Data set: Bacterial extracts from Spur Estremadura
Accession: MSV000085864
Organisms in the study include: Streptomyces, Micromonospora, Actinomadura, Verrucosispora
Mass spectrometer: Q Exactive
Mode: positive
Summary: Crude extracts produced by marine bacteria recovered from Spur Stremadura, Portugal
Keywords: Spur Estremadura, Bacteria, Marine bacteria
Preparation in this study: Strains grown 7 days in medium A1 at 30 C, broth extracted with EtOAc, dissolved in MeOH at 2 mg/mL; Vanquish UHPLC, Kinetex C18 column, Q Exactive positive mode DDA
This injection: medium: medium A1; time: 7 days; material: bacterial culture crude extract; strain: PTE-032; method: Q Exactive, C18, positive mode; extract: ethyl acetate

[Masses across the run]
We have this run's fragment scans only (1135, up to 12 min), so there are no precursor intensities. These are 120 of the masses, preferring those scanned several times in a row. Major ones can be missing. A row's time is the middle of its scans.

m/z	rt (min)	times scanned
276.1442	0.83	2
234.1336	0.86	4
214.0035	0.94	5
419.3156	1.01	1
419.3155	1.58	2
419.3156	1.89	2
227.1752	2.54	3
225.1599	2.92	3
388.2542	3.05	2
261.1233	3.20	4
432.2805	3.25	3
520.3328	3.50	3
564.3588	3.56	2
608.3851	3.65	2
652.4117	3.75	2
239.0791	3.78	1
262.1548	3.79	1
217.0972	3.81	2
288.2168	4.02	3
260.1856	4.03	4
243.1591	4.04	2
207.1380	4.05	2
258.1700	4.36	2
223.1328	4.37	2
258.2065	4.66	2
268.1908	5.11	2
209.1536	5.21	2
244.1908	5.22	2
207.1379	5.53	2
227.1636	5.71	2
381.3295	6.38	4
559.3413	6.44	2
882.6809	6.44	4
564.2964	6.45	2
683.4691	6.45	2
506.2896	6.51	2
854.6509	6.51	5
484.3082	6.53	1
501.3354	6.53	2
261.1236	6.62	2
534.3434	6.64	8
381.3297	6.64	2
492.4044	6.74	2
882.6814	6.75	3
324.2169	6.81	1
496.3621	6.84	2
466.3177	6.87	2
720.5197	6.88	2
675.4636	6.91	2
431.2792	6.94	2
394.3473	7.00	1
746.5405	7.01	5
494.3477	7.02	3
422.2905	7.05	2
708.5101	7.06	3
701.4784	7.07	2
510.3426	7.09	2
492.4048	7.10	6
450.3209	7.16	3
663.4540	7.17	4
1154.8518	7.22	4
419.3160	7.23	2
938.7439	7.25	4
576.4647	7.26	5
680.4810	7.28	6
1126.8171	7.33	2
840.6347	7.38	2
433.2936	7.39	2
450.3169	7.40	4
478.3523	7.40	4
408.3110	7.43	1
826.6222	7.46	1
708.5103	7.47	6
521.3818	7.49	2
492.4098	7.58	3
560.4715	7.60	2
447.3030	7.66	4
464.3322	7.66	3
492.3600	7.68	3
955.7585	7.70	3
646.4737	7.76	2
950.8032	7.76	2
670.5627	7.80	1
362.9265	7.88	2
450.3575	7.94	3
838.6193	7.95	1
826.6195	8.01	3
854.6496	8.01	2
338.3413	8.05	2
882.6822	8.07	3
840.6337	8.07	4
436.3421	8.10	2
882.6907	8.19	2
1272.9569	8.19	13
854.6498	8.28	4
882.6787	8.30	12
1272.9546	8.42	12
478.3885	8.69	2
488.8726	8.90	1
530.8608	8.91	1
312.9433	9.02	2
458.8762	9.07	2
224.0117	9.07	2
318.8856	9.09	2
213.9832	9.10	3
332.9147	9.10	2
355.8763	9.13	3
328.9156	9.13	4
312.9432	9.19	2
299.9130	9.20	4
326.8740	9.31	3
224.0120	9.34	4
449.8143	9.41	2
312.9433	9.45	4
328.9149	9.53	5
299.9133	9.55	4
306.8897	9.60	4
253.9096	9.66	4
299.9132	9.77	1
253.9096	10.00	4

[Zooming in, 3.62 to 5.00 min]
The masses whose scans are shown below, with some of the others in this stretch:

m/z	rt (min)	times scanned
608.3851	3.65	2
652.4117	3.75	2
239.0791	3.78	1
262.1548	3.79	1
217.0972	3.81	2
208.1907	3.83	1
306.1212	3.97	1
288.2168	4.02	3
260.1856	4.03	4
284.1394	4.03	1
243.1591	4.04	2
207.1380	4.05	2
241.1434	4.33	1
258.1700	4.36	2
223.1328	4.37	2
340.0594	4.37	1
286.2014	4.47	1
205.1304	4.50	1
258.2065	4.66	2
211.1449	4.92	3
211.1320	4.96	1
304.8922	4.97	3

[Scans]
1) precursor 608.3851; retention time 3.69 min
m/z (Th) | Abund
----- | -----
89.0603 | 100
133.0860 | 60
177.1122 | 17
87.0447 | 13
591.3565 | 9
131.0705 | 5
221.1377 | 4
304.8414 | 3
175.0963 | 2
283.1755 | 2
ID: Tentative: HO-PEG13-OH (C26H54O14, [M+NH4]+), OCCOCCOCCOCCOCCOCCOCCOCCOCCOCCOCCOCCOCCO, or a close isomer.
Fragment ions:
- 87.0447 C4H7O2+
- 89.0603 C4H9O2+
- 133.0860 C6H13O3+
- 177.1122 C8H17O4+
- 221.1377 C10H21O5+

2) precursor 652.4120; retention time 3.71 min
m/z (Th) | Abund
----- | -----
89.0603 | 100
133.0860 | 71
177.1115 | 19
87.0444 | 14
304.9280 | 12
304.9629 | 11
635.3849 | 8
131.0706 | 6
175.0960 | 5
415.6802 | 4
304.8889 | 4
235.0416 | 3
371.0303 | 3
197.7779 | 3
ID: [M+NH4]+ of C28H58O15. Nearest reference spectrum HO-PEG14-OH, OCCOCCOCCOCCOCCOCCOCCOCCOCCOCCOCCOCCOCCOCCO; the fit is partial, so an isomer is as likely.
Fragment ions:
- 87.0444 C4H7O2+
- 89.0603 C4H9O2+
- 131.0706 C6H11O3+
- 133.0860 C6H13O3+
- 175.0960 C8H15O4+
- 177.1115 C8H17O4+
- 635.3849 C28H59O15+ (loss of NH3)

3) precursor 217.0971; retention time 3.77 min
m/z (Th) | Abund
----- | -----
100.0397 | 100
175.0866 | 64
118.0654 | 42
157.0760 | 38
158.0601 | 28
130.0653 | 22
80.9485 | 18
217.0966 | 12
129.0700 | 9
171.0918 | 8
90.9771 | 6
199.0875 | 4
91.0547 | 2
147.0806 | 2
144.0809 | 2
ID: The ion is C12H13N2O2+.
Fragment ions:
- 100.0397 C4H6NO2+ (loss of C8H7N)
- 118.0654 C8H8N+ (loss of C4H5NO2)
- 129.0700 C10H9+ (loss of C2H4N2O2)
- 130.0653 C9H8N+ (loss of C3H5NO2)
- 157.0760 C10H9N2+ (loss of C2H4O2)
- 158.0601 C10H8NO+ (loss of C2H5NO)
- 171.0918 C11H11N2+ (loss of CH2O2)
- 175.0866 C10H11N2O+ (loss of C2H2O)
- 199.0875 C12H11N2O+ (loss of H2O)
- 217.0966 precursor

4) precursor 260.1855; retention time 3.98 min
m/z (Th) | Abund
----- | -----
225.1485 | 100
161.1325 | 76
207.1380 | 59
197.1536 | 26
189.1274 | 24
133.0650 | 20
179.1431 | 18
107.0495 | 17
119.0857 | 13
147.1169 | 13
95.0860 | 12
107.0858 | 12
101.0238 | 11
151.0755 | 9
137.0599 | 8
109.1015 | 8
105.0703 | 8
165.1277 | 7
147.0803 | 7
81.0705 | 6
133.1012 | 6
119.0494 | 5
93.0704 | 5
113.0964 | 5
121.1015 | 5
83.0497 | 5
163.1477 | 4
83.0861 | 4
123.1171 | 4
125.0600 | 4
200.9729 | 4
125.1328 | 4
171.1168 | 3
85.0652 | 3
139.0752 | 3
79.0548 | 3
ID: Level 3: related to the [M+CH3CN+H]+ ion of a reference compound, CCCCCCC(O)CC=CC(=O)O, with +H2O (+18.0106 Da). That gives C13H26NO4+. Treat the relationship as a lead only.
Fragment ions:
- 79.0548 C6H7+
- 81.0705 C6H9+ (loss of C7H17NO4)
- 83.0497 C5H7O+ (loss of C8H19NO3)
- 93.0704 C7H9+
- 95.0860 C7H11+ (loss of C6H15NO4)
- 105.0703 C8H9+
- 107.0495 C7H7O+
- 107.0858 C8H11+
- 109.1015 C8H13+ (loss of C5H13NO4)
- 113.0964 C7H13O+ (loss of C6H13NO3)
- 119.0857 C9H11+
- 121.1015 C9H13+
- 125.0600 C7H9O2+
- 133.0650 C9H9O+
- 133.1012 C10H13+
- 137.0599 C8H9O2+
- 139.0752 C8H11O2+
- 147.0803 C10H11O+
- 147.1169 C11H15+
- 161.1325 C12H17+
- 165.1277 C11H17O+
- 171.1168 C13H15+
- 179.1431 C12H19O+
- 189.1274 C13H17O+
- 197.1536 C12H21O2+ (loss of CH5NO2)
- 207.1380 C13H19O2+ (loss of 2 H2O + NH3)
- 225.1485 C13H21O3+ (loss of H2O + NH3)

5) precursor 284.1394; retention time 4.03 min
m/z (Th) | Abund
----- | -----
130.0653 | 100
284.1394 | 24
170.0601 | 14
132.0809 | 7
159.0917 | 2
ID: Neutral formula C16H17N3O2 ([M+H]+); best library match cyclo(L-Trp-L-Pro), SMILES O=C1NC(Cc2c[nH]c3ccccc23)C(=O)N2CCCC12.
Fragment ions:
- 130.0653 C9H8N+ indolylmethyl (quinolinium)
- 132.0809 C9H10N+ (*Cc1c[nH]c2ccccc12)
- 159.0917 C10H11N2+ tryptophan immonium
- 170.0601 C11H8NO+ (loss of C5H10N2O)
- 284.1394 precursor

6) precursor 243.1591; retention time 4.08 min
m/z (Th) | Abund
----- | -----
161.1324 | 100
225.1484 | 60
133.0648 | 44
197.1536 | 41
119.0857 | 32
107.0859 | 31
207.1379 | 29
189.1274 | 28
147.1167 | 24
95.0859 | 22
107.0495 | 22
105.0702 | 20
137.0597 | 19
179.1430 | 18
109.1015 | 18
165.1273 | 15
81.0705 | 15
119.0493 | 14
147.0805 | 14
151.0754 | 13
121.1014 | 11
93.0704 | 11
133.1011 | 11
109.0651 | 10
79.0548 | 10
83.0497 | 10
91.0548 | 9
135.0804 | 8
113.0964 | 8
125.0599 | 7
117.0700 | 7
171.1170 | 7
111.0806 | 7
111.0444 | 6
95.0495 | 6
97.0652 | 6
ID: C13H23O4+; most likely C13H22O4 as [M+H]+. No structure assigned.
Fragment ions:
- 79.0548 C6H7+ (loss of C7H16O4)
- 81.0705 C6H9+ (loss of C7H14O4)
- 83.0497 C5H7O+ (loss of C8H16O3)
- 91.0548 C7H7+
- 93.0704 C7H9+ (loss of C6H14O4)
- 95.0495 C6H7O+ (loss of C7H16O3)
- 95.0859 C7H11+ (loss of C6H12O4)
- 97.0652 C6H9O+ (loss of C7H14O3)
- 105.0702 C8H9+
- 107.0495 C7H7O+
- 107.0859 C8H11+ (loss of C5H12O4)
- 109.0651 C7H9O+ (loss of C6H14O3)
- 109.1015 C8H13+ (loss of C5H10O4)
- 111.0444 C6H7O2+ (loss of C7H16O2)
- 111.0806 C7H11O+ (loss of C6H12O3)
- 113.0964 C7H13O+ (loss of C6H10O3)
- 117.0700 C9H9+
- 119.0493 C8H7O+
- 119.0857 C9H11+
- 121.1014 C9H13+ (loss of C4H10O4)
- 125.0599 C7H9O2+ (loss of C6H14O2)
- 133.0648 C9H9O+
- 133.1011 C10H13+
- 147.0805 C10H11O+
- 147.1167 C11H15+
- 161.1324 C12H17+
- 165.1273 C11H17O+ (loss of C2H6O3)
- 171.1170 C13H15+
- 179.1430 C12H19O+ (loss of CH2O2 + H2O)
- 189.1274 C13H17O+ (loss of 3 H2O)
- 197.1536 C12H21O2+ (loss of CH2O2)
- 207.1379 C13H19O2+ (loss of 2 H2O)
- 225.1484 C13H21O3+ (loss of H2O)

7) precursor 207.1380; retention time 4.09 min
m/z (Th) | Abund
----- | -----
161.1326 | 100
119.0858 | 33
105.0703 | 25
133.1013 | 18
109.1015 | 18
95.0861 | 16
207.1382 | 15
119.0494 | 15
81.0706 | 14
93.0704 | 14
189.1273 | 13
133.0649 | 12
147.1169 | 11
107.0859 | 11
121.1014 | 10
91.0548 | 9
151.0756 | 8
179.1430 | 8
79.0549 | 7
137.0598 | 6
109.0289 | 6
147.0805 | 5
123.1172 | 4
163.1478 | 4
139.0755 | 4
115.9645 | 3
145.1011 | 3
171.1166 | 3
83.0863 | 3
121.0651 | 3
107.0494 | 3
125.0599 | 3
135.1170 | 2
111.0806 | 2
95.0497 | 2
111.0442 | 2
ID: Appears at about the same time as scan 6, and the two masses fit one molecule, C13H22O4, as [M+H]+ there and [M+H-2H2O]+ here. That would make the ion C13H19O2+.
Fragment ions:
- 79.0549 C6H7+ (loss of C7H12O2)
- 81.0706 C6H9+ (loss of C7H10O2)
- 91.0548 C7H7+ (loss of C6H12O2)
- 93.0704 C7H9+ (loss of C6H10O2)
- 95.0861 C7H11+ (loss of C6H8O2)
- 105.0703 C8H9+ (loss of C5H10O2)
- 107.0859 C8H11+ (loss of C5H8O2)
- 109.0289 C6H5O2+ (loss of C7H14)
- 109.1015 C8H13+ (loss of C5H6O2)
- 119.0494 C8H7O+ (loss of C5H12O)
- 119.0858 C9H11+ (loss of C4H8O2)
- 121.1014 C9H13+ (loss of C4H6O2)
- 123.1172 C9H15+ (loss of C4H4O2)
- 133.0649 C9H9O+ (loss of C4H10O)
- 133.1013 C10H13+ (loss of C3H6O2)
- 137.0598 C8H9O2+ (loss of C5H10)
- 139.0755 C8H11O2+ (loss of C5H8)
- 147.0805 C10H11O+ (loss of C3H8O)
- 147.1169 C11H15+ (loss of C2H4O2)
- 151.0756 C9H11O2+ (loss of C4H8)
- 161.1326 C12H17+ (loss of CH2O2)
- 163.1478 C12H19+ (loss of CO2)
- 179.1430 C12H19O+ (loss of CO)
- 189.1273 C13H17O+ (loss of H2O)
- 207.1382 precursor

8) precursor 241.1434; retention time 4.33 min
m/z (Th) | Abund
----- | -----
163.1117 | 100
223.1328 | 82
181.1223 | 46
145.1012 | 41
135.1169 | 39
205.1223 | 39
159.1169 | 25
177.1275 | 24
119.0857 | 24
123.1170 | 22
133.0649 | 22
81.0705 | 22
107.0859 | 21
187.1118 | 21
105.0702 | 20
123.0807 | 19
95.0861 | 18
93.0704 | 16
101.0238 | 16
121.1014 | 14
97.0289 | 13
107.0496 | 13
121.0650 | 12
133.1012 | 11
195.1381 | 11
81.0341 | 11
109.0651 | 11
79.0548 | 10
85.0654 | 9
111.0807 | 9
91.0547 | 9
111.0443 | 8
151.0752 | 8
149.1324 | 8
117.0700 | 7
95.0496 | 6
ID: The ion is C13H21O4+.
Fragment ions:
- 79.0548 C6H7+ (loss of C7H14O4)
- 81.0341 C5H5O+ (loss of C8H16O3)
- 81.0705 C6H9+ (loss of C7H12O4)
- 85.0654 C5H9O+ (loss of C8H12O3)
- 91.0547 C7H7+ (loss of C6H14O4)
- 93.0704 C7H9+ (loss of C6H12O4)
- 95.0496 C6H7O+ (loss of C7H14O3)
- 95.0861 C7H11+ (loss of C6H10O4)
- 97.0289 C5H5O2+ (loss of C8H16O2)
- 101.0238 C4H5O3+ (loss of C9H16O)
- 105.0702 C8H9+ (loss of C5H12O4)
- 107.0496 C7H7O+ (loss of C6H14O3)
- 107.0859 C8H11+ (loss of C5H10O4)
- 109.0651 C7H9O+ (loss of C6H12O3)
- 111.0443 C6H7O2+ (loss of C7H14O2)
- 111.0807 C7H11O+ (loss of C6H10O3)
- 117.0700 C9H9+
- 119.0857 C9H11+ (loss of C4H10O4)
- 121.0650 C8H9O+ (loss of C5H12O3)
- 121.1014 C9H13+ (loss of C4H8O4)
- 123.0807 C8H11O+ (loss of C5H10O3)
- 123.1170 C9H15+ (loss of C4H6O4)
- 133.1012 C10H13+ (loss of C3H8O4)
- 135.1169 C10H15+ (loss of C3H6O4)
- 145.1012 C11H13+
- 149.1324 C11H17+ (loss of C2H4O4)
- 151.0752 C9H11O2+ (loss of C4H10O2)
- 159.1169 C12H15+
- 163.1117 C11H15O+ (loss of C2H6O3)
- 177.1275 C12H17O+ (loss of CH2O2 + H2O)
- 181.1223 C11H17O2+ (loss of C2H4O2)
- 187.1118 C13H15O+ (loss of 3 H2O)
- 195.1381 C12H19O2+ (loss of CH2O2)
- 205.1223 C13H17O2+ (loss of 2 H2O)
- 223.1328 C13H19O3+ (loss of H2O)

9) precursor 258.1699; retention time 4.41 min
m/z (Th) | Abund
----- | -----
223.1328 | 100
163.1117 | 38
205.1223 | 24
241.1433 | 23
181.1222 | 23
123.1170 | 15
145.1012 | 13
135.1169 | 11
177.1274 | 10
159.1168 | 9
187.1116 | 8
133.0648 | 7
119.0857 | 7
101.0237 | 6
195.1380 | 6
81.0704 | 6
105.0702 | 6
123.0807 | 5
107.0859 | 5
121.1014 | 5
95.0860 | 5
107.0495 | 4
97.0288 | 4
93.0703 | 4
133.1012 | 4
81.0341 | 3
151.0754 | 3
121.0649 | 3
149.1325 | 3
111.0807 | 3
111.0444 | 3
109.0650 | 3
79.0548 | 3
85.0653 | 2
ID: C13H24NO4+; most likely C13H20O4 as [M+NH4]+. No structure assigned.
Fragment ions:
- 81.0704 C6H9+ (loss of C7H15NO4)
- 95.0860 C7H11+ (loss of C6H13NO4)
- 101.0237 C4H5O3+ (loss of C9H19NO)
- 105.0702 C8H9+
- 107.0495 C7H7O+
- 107.0859 C8H11+ (loss of C5H13NO4)
- 119.0857 C9H11+
- 121.1014 C9H13+ (loss of C4H11NO4)
- 123.0807 C8H11O+ (loss of C5H13NO3)
- 123.1170 C9H15+ (loss of C4H9NO4)
- 133.0648 C9H9O+
- 135.1169 C10H15+ (loss of C3H9NO4)
- 145.1012 C11H13+
- 159.1168 C12H15+
- 163.1117 C11H15O+
- 177.1274 C12H17O+
- 181.1222 C11H17O2+ (loss of C2H7NO2)
- 187.1116 C13H15O+
- 195.1380 C12H19O2+ (loss of CH5NO2)
- 205.1223 C13H17O2+ (loss of 2 H2O + NH3)
- 223.1328 C13H19O3+ (loss of H2O + NH3)
- 241.1433 C13H21O4+ (loss of NH3)

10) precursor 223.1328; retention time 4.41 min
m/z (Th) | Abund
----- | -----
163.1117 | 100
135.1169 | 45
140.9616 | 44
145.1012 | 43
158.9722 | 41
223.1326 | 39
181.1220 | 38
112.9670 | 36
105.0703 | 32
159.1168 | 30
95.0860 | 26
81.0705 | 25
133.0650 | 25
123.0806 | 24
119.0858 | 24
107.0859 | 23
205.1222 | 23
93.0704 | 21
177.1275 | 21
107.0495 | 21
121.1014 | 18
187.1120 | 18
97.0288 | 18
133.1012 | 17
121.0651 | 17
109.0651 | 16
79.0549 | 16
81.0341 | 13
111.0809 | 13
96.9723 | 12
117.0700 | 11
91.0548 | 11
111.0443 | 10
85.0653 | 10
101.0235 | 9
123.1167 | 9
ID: Comes out with scan 9, and together they fit one molecule, C13H20O4, as [M+NH4]+ there and [M+H-H2O]+ here. The ion is then C13H19O3+.
Fragment ions:
- 79.0549 C6H7+ (loss of C7H12O3)
- 81.0341 C5H5O+ (loss of C8H14O2)
- 81.0705 C6H9+ (loss of C7H10O3)
- 85.0653 C5H9O+ (loss of C8H10O2)
- 91.0548 C7H7+ (loss of C6H12O3)
- 93.0704 C7H9+ (loss of C6H10O3)
- 95.0860 C7H11+ (loss of C6H8O3)
- 97.0288 C5H5O2+ (loss of C8H14O)
- 101.0235 C4H5O3+ (loss of C9H14)
- 105.0703 C8H9+ (loss of C5H10O3)
- 107.0495 C7H7O+ (loss of C6H12O2)
- 107.0859 C8H11+ (loss of C5H8O3)
- 109.0651 C7H9O+ (loss of C6H10O2)
- 111.0443 C6H7O2+ (loss of C7H12O)
- 111.0809 C7H11O+ (loss of C6H8O2)
- 117.0700 C9H9+ (loss of C4H10O3)
- 119.0858 C9H11+ (loss of C4H8O3)
- 121.0651 C8H9O+ (loss of C5H10O2)
- 121.1014 C9H13+ (loss of C4H6O3)
- 123.0806 C8H11O+ (loss of C5H8O2)
- 123.1167 C9H15+ (loss of C4H4O3)
- 133.0650 C9H9O+ (loss of C4H10O2)
- 133.1012 C10H13+ (loss of C3H6O3)
- 135.1169 C10H15+ (loss of C3H4O3)
- 145.1012 C11H13+ (loss of C2H6O3)
- 159.1168 C12H15+ (loss of CH2O2 + H2O)
- 163.1117 C11H15O+ (loss of C2H4O2)
- 177.1275 C12H17O+ (loss of CH2O2)
- 181.1220 C11H17O2+ (loss of C2H2O)
- 187.1120 C13H15O+ (loss of 2 H2O)
- 205.1222 C13H17O2+ (loss of H2O)
- 223.1326 precursor

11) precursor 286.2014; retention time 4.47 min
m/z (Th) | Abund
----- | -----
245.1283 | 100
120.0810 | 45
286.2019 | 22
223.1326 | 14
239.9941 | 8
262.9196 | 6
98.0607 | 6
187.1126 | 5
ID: Tentative composition C15H28NO4+. A better scan would help confirm this. Some main peaks are unassigned, so the spectrum may be mixed.

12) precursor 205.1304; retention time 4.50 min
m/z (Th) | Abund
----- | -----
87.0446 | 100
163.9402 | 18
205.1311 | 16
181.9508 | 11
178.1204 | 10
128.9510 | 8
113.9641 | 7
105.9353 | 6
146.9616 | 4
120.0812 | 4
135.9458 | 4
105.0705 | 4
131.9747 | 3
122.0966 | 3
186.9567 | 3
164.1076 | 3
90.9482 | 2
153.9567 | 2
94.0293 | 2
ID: Likely inorganic or metal-containing ion. A better scan would help confirm this.

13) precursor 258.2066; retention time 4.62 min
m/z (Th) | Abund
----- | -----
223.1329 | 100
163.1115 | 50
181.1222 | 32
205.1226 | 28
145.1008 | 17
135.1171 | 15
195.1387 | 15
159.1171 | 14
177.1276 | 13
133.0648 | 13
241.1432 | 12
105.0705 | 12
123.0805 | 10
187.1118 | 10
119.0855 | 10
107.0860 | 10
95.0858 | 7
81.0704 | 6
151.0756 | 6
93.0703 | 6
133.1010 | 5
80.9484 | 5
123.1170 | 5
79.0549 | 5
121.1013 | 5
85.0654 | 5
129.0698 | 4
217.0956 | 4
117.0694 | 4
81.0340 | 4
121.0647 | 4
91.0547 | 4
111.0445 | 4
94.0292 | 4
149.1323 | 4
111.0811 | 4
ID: The ion is C14H28NO3+.
Fragment ions:
- 79.0549 C6H7+
- 81.0340 C5H5O+
- 81.0704 C6H9+ (loss of C8H19NO3)
- 85.0654 C5H9O+ (loss of C9H19NO2)
- 93.0703 C7H9+
- 95.0858 C7H11+ (loss of C7H17NO3)
- 105.0705 C8H9+
- 107.0860 C8H11+
- 117.0694 C9H9+
- 119.0855 C9H11+
- 121.0647 C8H9O+
- 121.1013 C9H13+
- 123.0805 C8H11O+
- 123.1170 C9H15+ (loss of C5H13NO3)
- 129.0698 C10H9+
- 133.0648 C9H9O+
- 133.1010 C10H13+
- 135.1171 C10H15+
- 145.1008 C11H13+
- 159.1171 C12H15+
- 163.1115 C11H15O+
- 177.1276 C12H17O+
- 181.1222 C11H17O2+
- 195.1387 C12H19O2+

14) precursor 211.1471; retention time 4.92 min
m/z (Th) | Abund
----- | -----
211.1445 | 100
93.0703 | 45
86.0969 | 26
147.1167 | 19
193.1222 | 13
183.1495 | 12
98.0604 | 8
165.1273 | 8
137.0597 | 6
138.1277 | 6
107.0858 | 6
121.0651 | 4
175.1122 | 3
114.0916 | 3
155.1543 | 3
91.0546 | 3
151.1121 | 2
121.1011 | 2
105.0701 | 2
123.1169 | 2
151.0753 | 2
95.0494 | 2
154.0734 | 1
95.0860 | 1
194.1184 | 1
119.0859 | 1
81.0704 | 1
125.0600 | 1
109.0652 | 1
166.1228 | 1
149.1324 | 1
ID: C11H19N2O2+; most likely C11H18N2O2 as [M+H]+. No structure assigned.
Fragment ions:
- 86.0969 C5H12N+ (loss of C6H7NO2)
- 91.0546 C7H7+ (loss of C4H12N2O2)
- 93.0703 C7H9+ (loss of C4H10N2O2)
- 98.0604 C5H8NO+ (loss of C6H11NO)
- 105.0701 C8H9+ (loss of C3H10N2O2)
- 107.0858 C8H11+ (loss of C3H8N2O2)
- 114.0916 C6H12NO+ (loss of C5H7NO)
- 121.0651 C8H9O+ (loss of C3H10N2O)
- 121.1011 C9H13+ (loss of C2H6N2O2)
- 123.1169 C9H15+ (loss of C2H4N2O2)
- 137.0597 C8H9O2+ (loss of C3H10N2)
- 138.1277 C9H16N+ (loss of C2H3NO2)
- 151.1121 C10H15O+ (loss of CH4N2O)
- 155.1543 C9H19N2+ (loss of C2O2)
- 183.1495 C10H19N2O+ (loss of CO)
- 211.1445 precursor

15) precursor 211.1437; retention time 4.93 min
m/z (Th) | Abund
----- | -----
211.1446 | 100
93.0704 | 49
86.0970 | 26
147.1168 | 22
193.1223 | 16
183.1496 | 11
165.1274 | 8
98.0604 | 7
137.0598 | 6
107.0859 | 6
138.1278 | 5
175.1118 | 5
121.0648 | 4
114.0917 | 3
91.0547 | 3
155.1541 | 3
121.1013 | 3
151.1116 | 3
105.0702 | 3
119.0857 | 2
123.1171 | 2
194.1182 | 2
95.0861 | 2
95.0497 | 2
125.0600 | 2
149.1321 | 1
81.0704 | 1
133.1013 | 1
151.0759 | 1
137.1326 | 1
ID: C11H19N2O2+; most likely C11H18N2O2 as [M+H]+. No structure assigned.
Fragment ions:
- 86.0970 C5H12N+ (loss of C6H7NO2)
- 91.0547 C7H7+ (loss of C4H12N2O2)
- 93.0704 C7H9+ (loss of C4H10N2O2)
- 98.0604 C5H8NO+ (loss of C6H11NO)
- 105.0702 C8H9+ (loss of C3H10N2O2)
- 107.0859 C8H11+ (loss of C3H8N2O2)
- 114.0917 C6H12NO+ (loss of C5H7NO)
- 121.0648 C8H9O+ (loss of C3H10N2O)
- 121.1013 C9H13+ (loss of C2H6N2O2)
- 137.0598 C8H9O2+ (loss of C3H10N2)
- 138.1278 C9H16N+ (loss of C2H3NO2)
- 151.1116 C10H15O+ (loss of CH4N2O)
- 155.1541 C9H19N2+ (loss of C2O2)
- 183.1496 C10H19N2O+ (loss of CO)
- 211.1446 precursor

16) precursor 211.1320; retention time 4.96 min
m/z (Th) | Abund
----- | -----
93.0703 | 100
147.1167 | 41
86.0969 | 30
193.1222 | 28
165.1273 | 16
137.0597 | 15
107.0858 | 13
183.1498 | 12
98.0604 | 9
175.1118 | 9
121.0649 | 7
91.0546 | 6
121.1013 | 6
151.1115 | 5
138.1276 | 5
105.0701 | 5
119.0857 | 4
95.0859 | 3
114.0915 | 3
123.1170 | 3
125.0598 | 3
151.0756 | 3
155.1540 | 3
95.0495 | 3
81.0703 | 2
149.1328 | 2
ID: Neutral losses: H2O to 193.1222, CH2O2 to 165.1273, CH2O2 + H2O to 147.1167. Small ions: 147.1167 C11H15+, 121.1013 C9H13+, 107.0858 C8H11+, 93.0703 C7H9+, 91.0546 C7H7+, 86.0969 C5H12N+. Commonly read as 86.0969 (leucine or isoleucine immonium), though other structures fit.

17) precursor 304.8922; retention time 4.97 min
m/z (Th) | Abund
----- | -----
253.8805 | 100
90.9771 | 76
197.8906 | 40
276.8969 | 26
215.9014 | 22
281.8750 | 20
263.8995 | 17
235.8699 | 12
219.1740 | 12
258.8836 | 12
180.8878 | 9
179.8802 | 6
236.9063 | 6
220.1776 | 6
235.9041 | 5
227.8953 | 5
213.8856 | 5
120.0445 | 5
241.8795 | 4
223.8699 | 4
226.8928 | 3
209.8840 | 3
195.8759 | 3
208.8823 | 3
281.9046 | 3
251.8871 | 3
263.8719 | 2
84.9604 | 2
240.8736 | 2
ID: Likely inorganic or metal-containing ion.

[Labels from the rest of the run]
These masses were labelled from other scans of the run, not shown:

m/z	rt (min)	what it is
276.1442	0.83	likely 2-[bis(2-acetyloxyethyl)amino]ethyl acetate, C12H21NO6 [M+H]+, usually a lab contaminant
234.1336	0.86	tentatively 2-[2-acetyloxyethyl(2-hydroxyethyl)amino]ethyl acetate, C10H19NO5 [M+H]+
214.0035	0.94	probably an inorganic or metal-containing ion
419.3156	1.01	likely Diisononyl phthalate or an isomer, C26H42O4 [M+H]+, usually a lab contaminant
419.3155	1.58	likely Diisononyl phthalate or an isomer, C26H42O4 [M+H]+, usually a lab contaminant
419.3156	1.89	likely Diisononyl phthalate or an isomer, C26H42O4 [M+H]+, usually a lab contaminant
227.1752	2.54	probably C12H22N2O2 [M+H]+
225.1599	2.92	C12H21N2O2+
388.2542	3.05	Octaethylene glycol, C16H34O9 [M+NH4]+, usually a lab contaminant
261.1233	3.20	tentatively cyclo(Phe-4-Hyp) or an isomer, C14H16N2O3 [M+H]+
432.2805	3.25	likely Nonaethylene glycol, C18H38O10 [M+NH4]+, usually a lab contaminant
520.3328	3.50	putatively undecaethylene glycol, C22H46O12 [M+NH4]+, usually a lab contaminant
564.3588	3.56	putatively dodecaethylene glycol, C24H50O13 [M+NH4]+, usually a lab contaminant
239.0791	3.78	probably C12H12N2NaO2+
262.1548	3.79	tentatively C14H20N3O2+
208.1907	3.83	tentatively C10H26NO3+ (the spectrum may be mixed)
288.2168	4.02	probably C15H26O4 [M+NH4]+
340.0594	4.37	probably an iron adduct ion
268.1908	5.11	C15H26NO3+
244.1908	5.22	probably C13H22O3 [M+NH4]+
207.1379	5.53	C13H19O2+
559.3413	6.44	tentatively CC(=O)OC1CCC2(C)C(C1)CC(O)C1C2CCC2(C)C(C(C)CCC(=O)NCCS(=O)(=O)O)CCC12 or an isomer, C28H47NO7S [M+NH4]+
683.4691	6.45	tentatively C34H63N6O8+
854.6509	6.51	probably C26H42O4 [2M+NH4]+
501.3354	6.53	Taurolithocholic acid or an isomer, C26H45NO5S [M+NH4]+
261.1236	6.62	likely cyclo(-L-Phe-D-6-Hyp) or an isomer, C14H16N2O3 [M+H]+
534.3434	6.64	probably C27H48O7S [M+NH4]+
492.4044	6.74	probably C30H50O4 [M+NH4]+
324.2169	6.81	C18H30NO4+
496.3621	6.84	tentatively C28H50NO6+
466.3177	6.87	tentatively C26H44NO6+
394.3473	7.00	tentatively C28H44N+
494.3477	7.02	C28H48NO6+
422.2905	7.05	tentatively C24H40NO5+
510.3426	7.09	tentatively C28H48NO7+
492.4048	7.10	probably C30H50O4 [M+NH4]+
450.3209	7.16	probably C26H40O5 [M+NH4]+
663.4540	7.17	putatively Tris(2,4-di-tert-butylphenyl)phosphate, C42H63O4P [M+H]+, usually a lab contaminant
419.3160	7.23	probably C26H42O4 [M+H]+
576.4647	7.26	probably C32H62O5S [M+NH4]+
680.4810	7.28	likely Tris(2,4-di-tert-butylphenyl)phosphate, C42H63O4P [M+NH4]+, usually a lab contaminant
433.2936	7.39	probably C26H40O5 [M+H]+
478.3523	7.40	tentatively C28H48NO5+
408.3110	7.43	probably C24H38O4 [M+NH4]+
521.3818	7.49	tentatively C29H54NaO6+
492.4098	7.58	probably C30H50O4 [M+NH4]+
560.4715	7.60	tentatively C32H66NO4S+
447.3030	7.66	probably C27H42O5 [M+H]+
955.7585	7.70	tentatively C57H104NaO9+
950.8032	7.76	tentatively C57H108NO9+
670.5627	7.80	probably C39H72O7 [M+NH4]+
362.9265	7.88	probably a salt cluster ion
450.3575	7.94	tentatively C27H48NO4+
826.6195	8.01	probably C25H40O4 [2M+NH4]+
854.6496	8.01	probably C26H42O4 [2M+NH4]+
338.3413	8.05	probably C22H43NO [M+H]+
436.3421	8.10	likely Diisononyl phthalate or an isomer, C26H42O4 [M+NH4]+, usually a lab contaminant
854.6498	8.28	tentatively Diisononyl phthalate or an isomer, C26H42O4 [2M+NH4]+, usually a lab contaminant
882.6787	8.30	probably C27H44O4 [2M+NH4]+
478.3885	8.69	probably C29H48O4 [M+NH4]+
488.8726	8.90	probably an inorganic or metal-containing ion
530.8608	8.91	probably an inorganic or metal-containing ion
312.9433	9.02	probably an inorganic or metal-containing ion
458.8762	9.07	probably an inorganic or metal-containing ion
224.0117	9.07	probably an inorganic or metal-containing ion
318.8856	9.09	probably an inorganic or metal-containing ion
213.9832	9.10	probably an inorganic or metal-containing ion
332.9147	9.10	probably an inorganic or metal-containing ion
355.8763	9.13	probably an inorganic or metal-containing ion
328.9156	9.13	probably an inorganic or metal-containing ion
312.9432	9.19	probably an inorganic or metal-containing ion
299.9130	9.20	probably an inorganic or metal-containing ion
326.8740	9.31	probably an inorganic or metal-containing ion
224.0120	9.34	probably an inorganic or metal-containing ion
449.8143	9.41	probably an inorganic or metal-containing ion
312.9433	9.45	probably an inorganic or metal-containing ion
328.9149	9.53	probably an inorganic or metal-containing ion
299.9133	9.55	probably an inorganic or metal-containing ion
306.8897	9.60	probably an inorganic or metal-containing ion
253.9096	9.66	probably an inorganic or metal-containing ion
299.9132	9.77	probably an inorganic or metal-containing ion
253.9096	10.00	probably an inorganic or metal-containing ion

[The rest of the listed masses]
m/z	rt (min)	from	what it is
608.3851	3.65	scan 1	tentatively HO-PEG13-OH or an isomer, C26H54O14 [M+NH4]+, usually a lab contaminant
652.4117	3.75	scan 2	tentatively HO-PEG14-OH or an isomer, C28H58O15 [M+NH4]+, usually a lab contaminant
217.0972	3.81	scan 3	C12H13N2O2+
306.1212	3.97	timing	probably [M+Na]+ of the molecule that gives 284.1394 (putatively cyclo(L-Trp-L-Pro))
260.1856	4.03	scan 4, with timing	probably [M+NH4]+ of the molecule that gives 243.1591 (C13H22O4)
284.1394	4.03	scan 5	putatively cyclo(L-Trp-L-Pro), C16H17N3O2 [M+H]+
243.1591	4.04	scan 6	probably C13H22O4 [M+H]+
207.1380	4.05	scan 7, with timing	probably [M+H-2H2O]+ of the molecule that gives 243.1591 (C13H22O4)
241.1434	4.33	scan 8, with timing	probably [M+H]+ of the molecule that gives 258.1700 (C13H20O4)
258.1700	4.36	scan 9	probably C13H20O4 [M+NH4]+
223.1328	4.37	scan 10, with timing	probably [M+H-H2O]+ of the molecule that gives 258.1700 (C13H20O4)
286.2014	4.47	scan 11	tentatively C15H28NO4+ (the spectrum may be mixed)
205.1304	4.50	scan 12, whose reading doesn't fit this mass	unknown
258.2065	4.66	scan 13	C14H28NO3+
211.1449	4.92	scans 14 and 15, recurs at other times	probably C11H18N2O2 [M+H]+ (perhaps background, or a peak's tail)
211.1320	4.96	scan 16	unknown
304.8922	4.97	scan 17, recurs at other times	probably an inorganic or metal-containing ion (perhaps background, or a peak's tail)
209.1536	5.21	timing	probably [M+H-H2O]+ of the molecule that gives 244.1908 (C13H22O3)
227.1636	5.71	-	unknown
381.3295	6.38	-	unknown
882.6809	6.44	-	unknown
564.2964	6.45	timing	probably [M+Na]+ of the molecule that gives 559.3413 (C28H47NO7S)
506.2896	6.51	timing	probably [M+Na]+ of the molecule that gives 501.3354 (Taurolithocholic acid or an isomer)
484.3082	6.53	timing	probably [M+H]+ of the molecule that gives 501.3354 (Taurolithocholic acid or an isomer)
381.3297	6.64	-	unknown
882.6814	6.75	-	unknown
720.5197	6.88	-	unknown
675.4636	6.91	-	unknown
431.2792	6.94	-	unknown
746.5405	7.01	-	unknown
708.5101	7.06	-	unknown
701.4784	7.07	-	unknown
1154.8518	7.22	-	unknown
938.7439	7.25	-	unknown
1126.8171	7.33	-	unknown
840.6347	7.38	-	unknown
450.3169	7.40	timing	probably [M+NH4]+ of the molecule that gives 433.2936 (C26H40O5)
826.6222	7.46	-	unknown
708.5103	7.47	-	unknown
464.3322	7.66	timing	probably [M+NH4]+ of the molecule that gives 447.3030 (C27H42O5)
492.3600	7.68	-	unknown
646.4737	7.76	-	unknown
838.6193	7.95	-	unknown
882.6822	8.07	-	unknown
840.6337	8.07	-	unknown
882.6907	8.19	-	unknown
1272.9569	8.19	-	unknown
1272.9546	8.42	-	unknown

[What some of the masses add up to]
- At 4.03 min, 2 masses probably come from one molecule, putatively cyclo(L-Trp-L-Pro) (C16H17N3O2): 284.1394 [M+H]+ and 306.1212 [M+Na]+.
- At 4.04 min, 3 masses probably come from one molecule, C13H22O4: 243.1591 [M+H]+, 260.1856 [M+NH4]+ and 207.1380 [M+H-2H2O]+.
- At 4.36 min, 3 masses probably come from one molecule, C13H20O4: 258.1700 [M+NH4]+, 241.1434 [M+H]+ and 223.1328 [M+H-H2O]+.
- At 5.22 min, 2 masses probably come from one molecule, C13H22O3: 244.1908 [M+NH4]+ and 209.1536 [M+H-H2O]+.
- At 6.44 min, 2 masses probably come from one molecule, tentatively CC(=O)OC1CCC2(C)C(C1)CC(O)C1C2CCC2(C)C(C(C)CCC(=O)NCCS(=O)(=O)O)CCC12 or an isomer (C28H47NO7S): 559.3413 [M+NH4]+ and 564.2964 [M+Na]+.
- At 6.53 min, 3 masses probably come from one molecule, Taurolithocholic acid or an isomer (C26H45NO5S): 501.3354 [M+NH4]+, 484.3082 [M+H]+ and 506.2896 [M+Na]+.
- At 7.39 min, 2 masses probably come from one molecule, C26H40O5: 433.2936 [M+H]+ and 450.3169 [M+NH4]+.
- At 7.66 min, 2 masses probably come from one molecule, C27H42O5: 447.3030 [M+H]+ and 464.3322 [M+NH4]+.